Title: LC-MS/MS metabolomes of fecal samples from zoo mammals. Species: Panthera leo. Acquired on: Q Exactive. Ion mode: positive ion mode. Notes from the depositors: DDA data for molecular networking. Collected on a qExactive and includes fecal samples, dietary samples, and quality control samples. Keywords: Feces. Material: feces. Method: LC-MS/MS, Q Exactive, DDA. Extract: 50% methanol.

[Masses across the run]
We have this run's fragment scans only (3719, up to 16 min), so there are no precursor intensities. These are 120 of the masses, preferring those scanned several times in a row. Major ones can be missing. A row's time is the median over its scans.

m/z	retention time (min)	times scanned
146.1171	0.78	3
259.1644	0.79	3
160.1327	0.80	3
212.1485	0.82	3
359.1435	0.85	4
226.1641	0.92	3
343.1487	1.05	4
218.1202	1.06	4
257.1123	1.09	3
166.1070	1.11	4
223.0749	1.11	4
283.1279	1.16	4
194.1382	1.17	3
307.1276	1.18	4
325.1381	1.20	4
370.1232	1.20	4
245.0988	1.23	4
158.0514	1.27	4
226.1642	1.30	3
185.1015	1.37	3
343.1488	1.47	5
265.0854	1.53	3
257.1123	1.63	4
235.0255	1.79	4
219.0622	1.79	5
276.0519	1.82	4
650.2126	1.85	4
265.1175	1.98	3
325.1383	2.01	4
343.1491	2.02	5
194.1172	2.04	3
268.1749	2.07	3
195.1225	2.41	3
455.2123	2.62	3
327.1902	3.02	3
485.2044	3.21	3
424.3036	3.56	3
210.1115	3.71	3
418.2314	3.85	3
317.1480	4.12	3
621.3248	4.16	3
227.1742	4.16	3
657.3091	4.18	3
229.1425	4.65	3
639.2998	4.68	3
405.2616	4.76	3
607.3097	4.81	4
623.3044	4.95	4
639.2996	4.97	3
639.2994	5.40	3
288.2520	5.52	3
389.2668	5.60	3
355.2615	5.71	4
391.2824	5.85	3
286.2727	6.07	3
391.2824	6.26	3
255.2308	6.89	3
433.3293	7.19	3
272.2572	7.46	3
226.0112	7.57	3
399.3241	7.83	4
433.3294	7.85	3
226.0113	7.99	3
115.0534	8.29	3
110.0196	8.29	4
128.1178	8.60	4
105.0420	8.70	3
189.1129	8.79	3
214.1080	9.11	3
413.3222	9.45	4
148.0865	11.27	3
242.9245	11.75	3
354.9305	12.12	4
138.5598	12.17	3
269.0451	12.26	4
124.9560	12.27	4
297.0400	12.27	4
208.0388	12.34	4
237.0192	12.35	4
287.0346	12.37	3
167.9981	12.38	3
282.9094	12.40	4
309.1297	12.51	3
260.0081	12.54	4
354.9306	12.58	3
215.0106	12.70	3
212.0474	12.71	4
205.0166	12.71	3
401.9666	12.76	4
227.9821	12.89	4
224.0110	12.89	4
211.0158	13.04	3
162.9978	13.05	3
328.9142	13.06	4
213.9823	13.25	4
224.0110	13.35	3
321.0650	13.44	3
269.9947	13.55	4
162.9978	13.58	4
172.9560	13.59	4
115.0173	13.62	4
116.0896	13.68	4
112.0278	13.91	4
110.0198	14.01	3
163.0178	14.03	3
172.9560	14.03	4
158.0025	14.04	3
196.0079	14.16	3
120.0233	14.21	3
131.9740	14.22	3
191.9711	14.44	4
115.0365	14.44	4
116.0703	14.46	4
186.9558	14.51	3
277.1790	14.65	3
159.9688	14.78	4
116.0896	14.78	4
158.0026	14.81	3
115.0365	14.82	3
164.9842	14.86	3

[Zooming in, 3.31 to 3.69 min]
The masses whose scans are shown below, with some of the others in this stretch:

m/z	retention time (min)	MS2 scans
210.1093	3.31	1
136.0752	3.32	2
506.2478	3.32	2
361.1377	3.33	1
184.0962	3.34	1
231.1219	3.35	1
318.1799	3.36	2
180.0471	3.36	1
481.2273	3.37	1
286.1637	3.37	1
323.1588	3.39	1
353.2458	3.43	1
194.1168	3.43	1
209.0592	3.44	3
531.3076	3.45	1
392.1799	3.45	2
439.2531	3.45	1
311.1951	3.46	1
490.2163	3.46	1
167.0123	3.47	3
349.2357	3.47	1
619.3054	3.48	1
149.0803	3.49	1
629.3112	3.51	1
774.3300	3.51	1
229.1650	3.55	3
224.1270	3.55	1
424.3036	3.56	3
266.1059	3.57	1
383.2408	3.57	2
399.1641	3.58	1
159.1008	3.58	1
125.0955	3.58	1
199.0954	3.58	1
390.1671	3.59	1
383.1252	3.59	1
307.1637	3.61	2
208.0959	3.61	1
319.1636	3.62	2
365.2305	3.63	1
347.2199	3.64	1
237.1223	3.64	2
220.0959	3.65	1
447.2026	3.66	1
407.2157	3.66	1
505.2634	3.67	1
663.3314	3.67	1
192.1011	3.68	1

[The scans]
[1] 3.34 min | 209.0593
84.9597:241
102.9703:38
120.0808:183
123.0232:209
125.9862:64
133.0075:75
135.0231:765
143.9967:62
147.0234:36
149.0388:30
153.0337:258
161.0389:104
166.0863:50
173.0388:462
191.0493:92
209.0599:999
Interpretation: Likely calcium adduct ion: CaC8H13N2O2+. A better scan would help confirm this. (p = 0.81)

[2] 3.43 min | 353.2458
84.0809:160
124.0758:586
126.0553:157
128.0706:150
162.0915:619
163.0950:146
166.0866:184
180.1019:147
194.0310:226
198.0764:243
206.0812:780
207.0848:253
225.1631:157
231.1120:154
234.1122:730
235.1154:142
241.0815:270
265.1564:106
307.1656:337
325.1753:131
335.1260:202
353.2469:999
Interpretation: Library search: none. No confident formula. Low-mass fragments fit 128.0706 C6H10NO2+, 126.0553 C6H8NO2+, 124.0758 C7H10NO+, 84.0809 C5H10N+. Often a marker: 84.0809 (lysine or pipecolate immonium); isomers are possible.

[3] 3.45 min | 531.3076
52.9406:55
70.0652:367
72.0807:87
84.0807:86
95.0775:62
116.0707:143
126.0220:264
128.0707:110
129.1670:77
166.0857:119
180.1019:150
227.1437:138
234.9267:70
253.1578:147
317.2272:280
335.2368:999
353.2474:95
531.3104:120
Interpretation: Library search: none. Candidate ion formulas, none certain: C26H47N2O7S+ 0.65. If C26H47N2O7S+: assigned ions: 317.2272 C24H29+, 227.1437 C16H19O+, 180.1019 C10H14NO2+, 166.0857 C9H12NO2+, 128.0707 C6H10NO2+, 126.0220 C2H8NO3S+, 116.0707 C5H10NO2+, 84.0807 C5H10N+, 72.0807 C4H10N+, 70.0652 C4H8N+.

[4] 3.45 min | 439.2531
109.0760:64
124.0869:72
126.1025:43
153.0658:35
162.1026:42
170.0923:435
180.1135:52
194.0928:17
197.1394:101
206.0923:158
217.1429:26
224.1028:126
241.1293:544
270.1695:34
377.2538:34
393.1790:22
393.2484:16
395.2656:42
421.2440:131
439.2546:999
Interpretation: Ion C21H35N4O6+, likely [M+H]+ of C21H34N4O6; structure open. (p = 0.92).
Peak assignments: m/z 439.2546 C21H35N4O6+ precursor; m/z 421.2440 C21H33N4O5+ (H2O lost); m/z 395.2656 C20H35N4O4+ (CO2 lost); m/z 377.2538 C20H33N4O3+ (CH2O3 lost); m/z 270.1695 C14H24NO4+; m/z 241.1293 C10H17N4O3+; m/z 224.1028 C10H14N3O3+; m/z 217.1429 C11H21O4+; m/z 206.0923 C10H12N3O2+; m/z 197.1394 C9H17N4O+; m/z 180.1135 C9H14N3O+; m/z 170.0923 C7H12N3O2+; m/z 162.1026 C9H12N3+; m/z 153.0658 C7H9N2O2+; m/z 126.1025 C6H12N3+; m/z 124.0869 C6H10N3+; m/z 109.0760 C6H9N2+

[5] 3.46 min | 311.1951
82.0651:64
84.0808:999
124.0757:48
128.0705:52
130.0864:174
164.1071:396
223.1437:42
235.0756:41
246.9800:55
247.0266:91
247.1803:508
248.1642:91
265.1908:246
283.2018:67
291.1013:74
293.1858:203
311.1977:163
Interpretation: Composition C16H27N2O4+; not identified further. (p = 0.95).
Peak assignments: m/z 311.1977 C16H27N2O4+ precursor; m/z 293.1858 C16H25N2O3+ (H2O lost); m/z 283.2018 C15H27N2O3+ (CO lost); m/z 265.1908 C15H25N2O2+ (CH2O2 lost); m/z 248.1642 C15H22NO2+ (CH5NO2 lost); m/z 247.1803 C15H23N2O+ (CH2O2 + H2O lost); m/z 223.1437 C12H19N2O2+ (C4H8O2 lost); m/z 164.1071 C10H14NO+; m/z 130.0864 C6H12NO2+; m/z 128.0705 C6H10NO2+; m/z 124.0757 C7H10NO+; m/z 84.0808 C5H10N+; m/z 82.0651 C5H8N+

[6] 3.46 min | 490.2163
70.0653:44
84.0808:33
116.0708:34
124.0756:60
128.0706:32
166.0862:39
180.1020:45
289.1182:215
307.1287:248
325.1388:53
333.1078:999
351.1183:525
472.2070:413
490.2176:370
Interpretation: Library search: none. Candidate ion formulas, none certain: C24H32N3O8+ 0.89. If right, neutral C24H31N3O8, [M+H]+. If C24H32N3O8+: peaks explained: 472.2070 C24H30N3O7+, 351.1183 C16H19N2O7+, 333.1078 C16H17N2O6+, 325.1388 C15H21N2O6+, 307.1287 C15H19N2O5+, 289.1182 C15H17N2O4+, 180.1020 C10H14NO2+, 124.0756 C7H10NO+, 70.0653 C4H8N+. Losses from the precursor: H2O to 472.2070.

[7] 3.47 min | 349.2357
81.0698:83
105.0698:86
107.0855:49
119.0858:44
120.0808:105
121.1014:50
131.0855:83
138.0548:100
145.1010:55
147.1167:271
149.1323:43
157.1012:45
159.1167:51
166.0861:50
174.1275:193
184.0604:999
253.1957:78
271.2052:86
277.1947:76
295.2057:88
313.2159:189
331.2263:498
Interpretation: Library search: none. No confident formula. Losses from the precursor: H2O to 331.2263, 2 H2O to 313.2159. Low-mass fragments fit 174.1275 C12H16N+, 159.1167 C12H15+, 147.1167 C11H15+, 145.1010 C11H13+, 138.0548 C7H8NO2+, 131.0855 C10H11+, 120.0808 C8H10N+, 105.0698 C8H9+, 81.0698 C6H9+.

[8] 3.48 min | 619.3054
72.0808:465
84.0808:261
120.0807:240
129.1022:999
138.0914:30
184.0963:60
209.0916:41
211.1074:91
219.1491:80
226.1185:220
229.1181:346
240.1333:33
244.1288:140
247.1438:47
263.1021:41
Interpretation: Composition C29H43N6O9+; not identified further. (p = 0.98).
Peak assignments: m/z 263.1021 C13H15N2O4+; m/z 247.1438 C14H19N2O2+; m/z 244.1288 C10H18N3O4+; m/z 229.1181 C10H17N2O4+; m/z 226.1185 C10H16N3O3+; m/z 219.1491 C13H19N2O+; m/z 211.1074 C10H15N2O3+; m/z 209.0916 C10H13N2O3+; m/z 184.0963 C9H14NO3+; m/z 129.1022 C6H13N2O+; m/z 120.0807 C8H10N+; m/z 84.0808 C5H10N+; m/z 72.0808 C4H10N+

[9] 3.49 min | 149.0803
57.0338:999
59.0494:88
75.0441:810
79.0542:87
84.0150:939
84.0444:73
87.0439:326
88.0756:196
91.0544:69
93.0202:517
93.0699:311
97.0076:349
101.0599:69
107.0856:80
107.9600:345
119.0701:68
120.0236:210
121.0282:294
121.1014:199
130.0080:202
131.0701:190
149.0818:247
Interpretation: Composition C6H13O4+; not identified further.

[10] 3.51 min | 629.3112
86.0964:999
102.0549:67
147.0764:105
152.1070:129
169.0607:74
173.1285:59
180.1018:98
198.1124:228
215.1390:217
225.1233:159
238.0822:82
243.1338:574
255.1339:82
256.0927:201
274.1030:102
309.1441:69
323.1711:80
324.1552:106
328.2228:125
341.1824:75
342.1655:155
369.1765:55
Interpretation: Ion C27H45N6O11+, likely [M+H]+ of C27H44N6O11; structure open. (p = 0.93).
Peak assignments: m/z 342.1655 C15H24N3O6+; m/z 341.1824 C15H25N4O5+; m/z 328.2228 C16H30N3O4+; m/z 324.1552 C15H22N3O5+; m/z 323.1711 C15H23N4O4+; m/z 309.1441 C15H21N2O5+; m/z 274.1030 C10H16N3O6+; m/z 256.0927 C10H14N3O5+; m/z 255.1339 C12H19N2O4+; m/z 243.1338 C11H19N2O4+; m/z 238.0822 C10H12N3O4+; m/z 225.1233 C11H17N2O3+; m/z 215.1390 C10H19N2O3+; m/z 198.1124 C10H16NO3+; m/z 180.1018 C10H14NO2+; m/z 173.1285 C8H17N2O2+; m/z 169.0607 C7H9N2O3+; m/z 152.1070 C9H14NO+; m/z 147.0764 C5H11N2O3+; m/z 102.0549 C4H8NO2+; m/z 86.0964 C5H12N+

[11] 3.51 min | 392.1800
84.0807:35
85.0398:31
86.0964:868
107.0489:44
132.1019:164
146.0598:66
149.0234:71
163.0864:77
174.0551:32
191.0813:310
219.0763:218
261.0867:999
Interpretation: Ion C19H26N3O6+, likely [M+H]+ of C19H25N3O6; structure open. (p = 0.97). Likely class: Carboxylic acids and derivatives.
Peak assignments: m/z 261.0867 C13H13N2O4+; m/z 219.0763 C11H11N2O3+; m/z 191.0813 C10H11N2O2+; m/z 163.0864 C9H11N2O+; m/z 149.0234 C8H5O3+; m/z 146.0598 C9H8NO+; m/z 132.1019 C6H14NO2+; m/z 107.0489 C7H7O+; m/z 86.0964 C5H12N+

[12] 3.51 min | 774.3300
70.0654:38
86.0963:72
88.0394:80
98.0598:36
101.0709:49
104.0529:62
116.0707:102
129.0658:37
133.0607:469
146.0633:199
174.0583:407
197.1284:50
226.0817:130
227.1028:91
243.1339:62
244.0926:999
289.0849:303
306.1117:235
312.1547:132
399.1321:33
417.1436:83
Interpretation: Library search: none. No confident formula. Low-mass fragments fit 116.0707 C5H10NO2+, 88.0394 C3H6NO2+, 86.0963 C5H12N+.

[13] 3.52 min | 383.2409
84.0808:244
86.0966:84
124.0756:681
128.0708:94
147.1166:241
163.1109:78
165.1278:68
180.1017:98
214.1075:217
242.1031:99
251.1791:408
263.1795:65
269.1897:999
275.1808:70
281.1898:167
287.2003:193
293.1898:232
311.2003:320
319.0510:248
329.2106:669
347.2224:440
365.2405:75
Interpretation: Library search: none. No confident formula. Losses from the precursor: 2 H2O to 347.2224, 3 H2O to 329.2106. Low-mass fragments fit 165.1278 C11H17O+, 147.1166 C11H15+, 128.0708 C6H10NO2+, 124.0756 C7H10NO+, 86.0966 C5H12N+, 84.0808 C5H10N+. Often a marker: 84.0808 (lysine or pipecolate immonium); isomers are possible.

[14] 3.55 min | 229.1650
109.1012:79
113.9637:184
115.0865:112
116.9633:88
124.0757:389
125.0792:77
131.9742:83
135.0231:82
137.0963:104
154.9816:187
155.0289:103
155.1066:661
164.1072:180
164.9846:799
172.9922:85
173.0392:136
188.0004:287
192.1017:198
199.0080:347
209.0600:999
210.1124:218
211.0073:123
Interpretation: Tentative composition C10H21N4O2+. This spectrum alone may not be enough to confirm it. Some main peaks are unassigned, so the spectrum may be mixed.

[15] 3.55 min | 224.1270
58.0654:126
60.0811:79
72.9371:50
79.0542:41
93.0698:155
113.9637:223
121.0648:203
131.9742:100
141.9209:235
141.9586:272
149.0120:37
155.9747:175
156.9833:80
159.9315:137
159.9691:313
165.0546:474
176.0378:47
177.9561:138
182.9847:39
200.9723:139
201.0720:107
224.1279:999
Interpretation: Composition C12H18NO3+; not identified further. A better scan would help confirm this.

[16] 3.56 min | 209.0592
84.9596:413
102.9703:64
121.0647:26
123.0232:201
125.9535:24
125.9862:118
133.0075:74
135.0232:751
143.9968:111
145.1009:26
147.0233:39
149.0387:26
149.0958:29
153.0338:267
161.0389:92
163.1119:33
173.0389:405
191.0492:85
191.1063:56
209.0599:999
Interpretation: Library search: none. No confident formula. Losses from the precursor: H2O to 191.0492, 2 H2O to 173.0389.

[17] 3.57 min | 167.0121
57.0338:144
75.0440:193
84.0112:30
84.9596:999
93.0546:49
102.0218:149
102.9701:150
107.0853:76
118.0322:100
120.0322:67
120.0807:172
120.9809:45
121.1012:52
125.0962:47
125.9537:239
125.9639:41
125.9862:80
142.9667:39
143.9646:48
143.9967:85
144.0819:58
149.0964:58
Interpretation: Likely calcium adduct ion: CaC5H7N2O2+. A better scan would help confirm this. (p = 0.84)

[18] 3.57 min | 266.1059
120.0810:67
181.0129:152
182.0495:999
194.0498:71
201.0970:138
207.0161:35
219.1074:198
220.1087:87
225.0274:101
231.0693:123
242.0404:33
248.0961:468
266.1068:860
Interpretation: Likely CSc1nc(NCC=C(C)CO)c2[nH]cnc2n1 (C11H15N5OS, [M+H]+). (p = 0.75). Likely class: Imidazopyrimidines.
Structure candidates for C11H15N5OS [M+H]+, most likely first: 75% CSc1nc(NCC=C(C)CO)c2[nH]cnc2n1; 25% other
Peak assignments: m/z 266.1068 C11H16N5OS+ precursor; m/z 248.0961 C11H14N5S+ (H2O lost); m/z 231.0693 C11H11N4S+ (H2O + NH3 lost); m/z 194.0498 C7H8N5S+ from *CNc1nc(SC)nc2nc[nH]c12; m/z 182.0495 C6H8N5S+ from *Nc1nc(SC)nc2nc[nH]c12; m/z 120.0810 C8H10N+

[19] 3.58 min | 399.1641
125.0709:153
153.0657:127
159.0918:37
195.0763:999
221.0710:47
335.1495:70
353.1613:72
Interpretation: Ion C20H23N4O5+, likely [M+H]+ of C20H22N4O5; structure open. (p = 0.97). Likely class: Carboxylic acids and derivatives.
Structure candidates for C20H22N4O5 [M+H]+, most likely first: 21% O=C(CC1NC(=O)C2CCCN2C1=O)NC(Cc1c[nH]c2ccccc12)C(=O)O (in silico); 79% other
Peak assignments: m/z 353.1613 C19H21N4O3+ (CH2O2 lost); m/z 335.1495 C19H19N4O2+ (CH2O2 + H2O lost); m/z 221.0710 C14H9N2O+; m/z 195.0763 C9H11N2O3+; m/z 153.0657 C7H9N2O2+; m/z 125.0709 C6H9N2O+

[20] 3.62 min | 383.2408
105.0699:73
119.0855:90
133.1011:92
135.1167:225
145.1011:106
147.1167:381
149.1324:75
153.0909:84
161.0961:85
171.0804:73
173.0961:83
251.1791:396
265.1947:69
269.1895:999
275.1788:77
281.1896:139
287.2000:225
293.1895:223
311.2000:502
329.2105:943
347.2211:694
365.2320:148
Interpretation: Composition C21H35O6+; not identified further. (p = 1.00). Likely class: Steroids and steroid derivatives.
Peak assignments: m/z 365.2320 C21H33O5+ (H2O lost); m/z 347.2211 C21H31O4+ (2 H2O lost); m/z 329.2105 C21H29O3+ (3 H2O lost); m/z 311.2000 C21H27O2+; m/z 293.1895 C21H25O+; m/z 287.2000 C19H27O2+; m/z 281.1896 C20H25O+; m/z 269.1895 C19H25O+; m/z 265.1947 C20H25+; m/z 251.1791 C19H23+; m/z 173.0961 C12H13O+; m/z 171.0804 C12H11O+; m/z 161.0961 C11H13O+; m/z 153.0909 C9H13O2+; m/z 149.1324 C11H17+; m/z 147.1167 C11H15+; m/z 145.1011 C11H13+; m/z 135.1167 C10H15+; m/z 133.1011 C10H13+; m/z 119.0855 C9H11+; m/z 105.0699 C8H9+

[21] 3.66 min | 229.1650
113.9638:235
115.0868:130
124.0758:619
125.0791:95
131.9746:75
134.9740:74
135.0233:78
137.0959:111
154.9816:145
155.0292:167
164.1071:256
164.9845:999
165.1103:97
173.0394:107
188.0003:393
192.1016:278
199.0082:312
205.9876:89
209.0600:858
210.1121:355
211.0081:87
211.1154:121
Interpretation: Tentative composition C10H21N4O2+. This spectrum alone may not be enough to confirm it. Some main peaks are unassigned, so the spectrum may be mixed.

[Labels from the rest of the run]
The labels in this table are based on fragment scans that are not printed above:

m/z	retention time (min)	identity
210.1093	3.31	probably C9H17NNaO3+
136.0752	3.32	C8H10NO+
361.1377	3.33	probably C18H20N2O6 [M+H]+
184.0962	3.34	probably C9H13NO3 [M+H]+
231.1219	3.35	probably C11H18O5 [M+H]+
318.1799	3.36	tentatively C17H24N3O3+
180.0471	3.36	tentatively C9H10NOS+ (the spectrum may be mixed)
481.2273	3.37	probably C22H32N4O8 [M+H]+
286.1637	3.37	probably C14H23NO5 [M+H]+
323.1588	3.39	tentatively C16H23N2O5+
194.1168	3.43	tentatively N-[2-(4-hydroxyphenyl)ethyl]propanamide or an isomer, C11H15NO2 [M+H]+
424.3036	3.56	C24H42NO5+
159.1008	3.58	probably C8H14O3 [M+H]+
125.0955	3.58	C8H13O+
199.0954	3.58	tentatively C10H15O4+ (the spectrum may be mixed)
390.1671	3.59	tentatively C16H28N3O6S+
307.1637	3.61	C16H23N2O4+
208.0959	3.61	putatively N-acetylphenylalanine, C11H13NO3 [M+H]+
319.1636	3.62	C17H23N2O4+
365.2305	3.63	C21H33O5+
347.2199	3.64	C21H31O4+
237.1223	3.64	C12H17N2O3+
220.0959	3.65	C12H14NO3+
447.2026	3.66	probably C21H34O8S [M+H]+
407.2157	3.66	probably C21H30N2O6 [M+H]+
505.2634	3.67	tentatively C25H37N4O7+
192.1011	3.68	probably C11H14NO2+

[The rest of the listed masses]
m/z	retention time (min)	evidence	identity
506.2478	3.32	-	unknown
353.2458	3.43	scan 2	unknown
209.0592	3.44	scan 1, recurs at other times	probably a calcium adduct ion (perhaps background, or a peak's tail)
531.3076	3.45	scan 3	unknown
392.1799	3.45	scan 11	probably C19H25N3O6 [M+H]+
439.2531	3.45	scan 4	probably C21H34N4O6 [M+H]+
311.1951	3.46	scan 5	C16H27N2O4+
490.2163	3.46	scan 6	unknown
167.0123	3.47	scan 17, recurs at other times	probably a calcium adduct ion (perhaps background, or a peak's tail)
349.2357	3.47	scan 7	unknown
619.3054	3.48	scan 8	C29H43N6O9+
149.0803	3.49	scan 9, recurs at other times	probably C6H13O4+ (perhaps background, or a peak's tail)
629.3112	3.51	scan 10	probably C27H44N6O11 [M+H]+
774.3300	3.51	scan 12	unknown
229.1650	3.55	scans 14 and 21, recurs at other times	tentatively C10H21N4O2+ (the spectrum may be mixed) (perhaps background, or a peak's tail)
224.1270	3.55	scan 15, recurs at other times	probably C12H18NO3+ (perhaps background, or a peak's tail)
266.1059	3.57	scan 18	likely CSc1nc(NCC=C(C)CO)c2[nH]cnc2n1, C11H15N5OS [M+H]+
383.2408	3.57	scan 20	C21H35O6+
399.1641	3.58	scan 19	probably C20H22N4O5 [M+H]+
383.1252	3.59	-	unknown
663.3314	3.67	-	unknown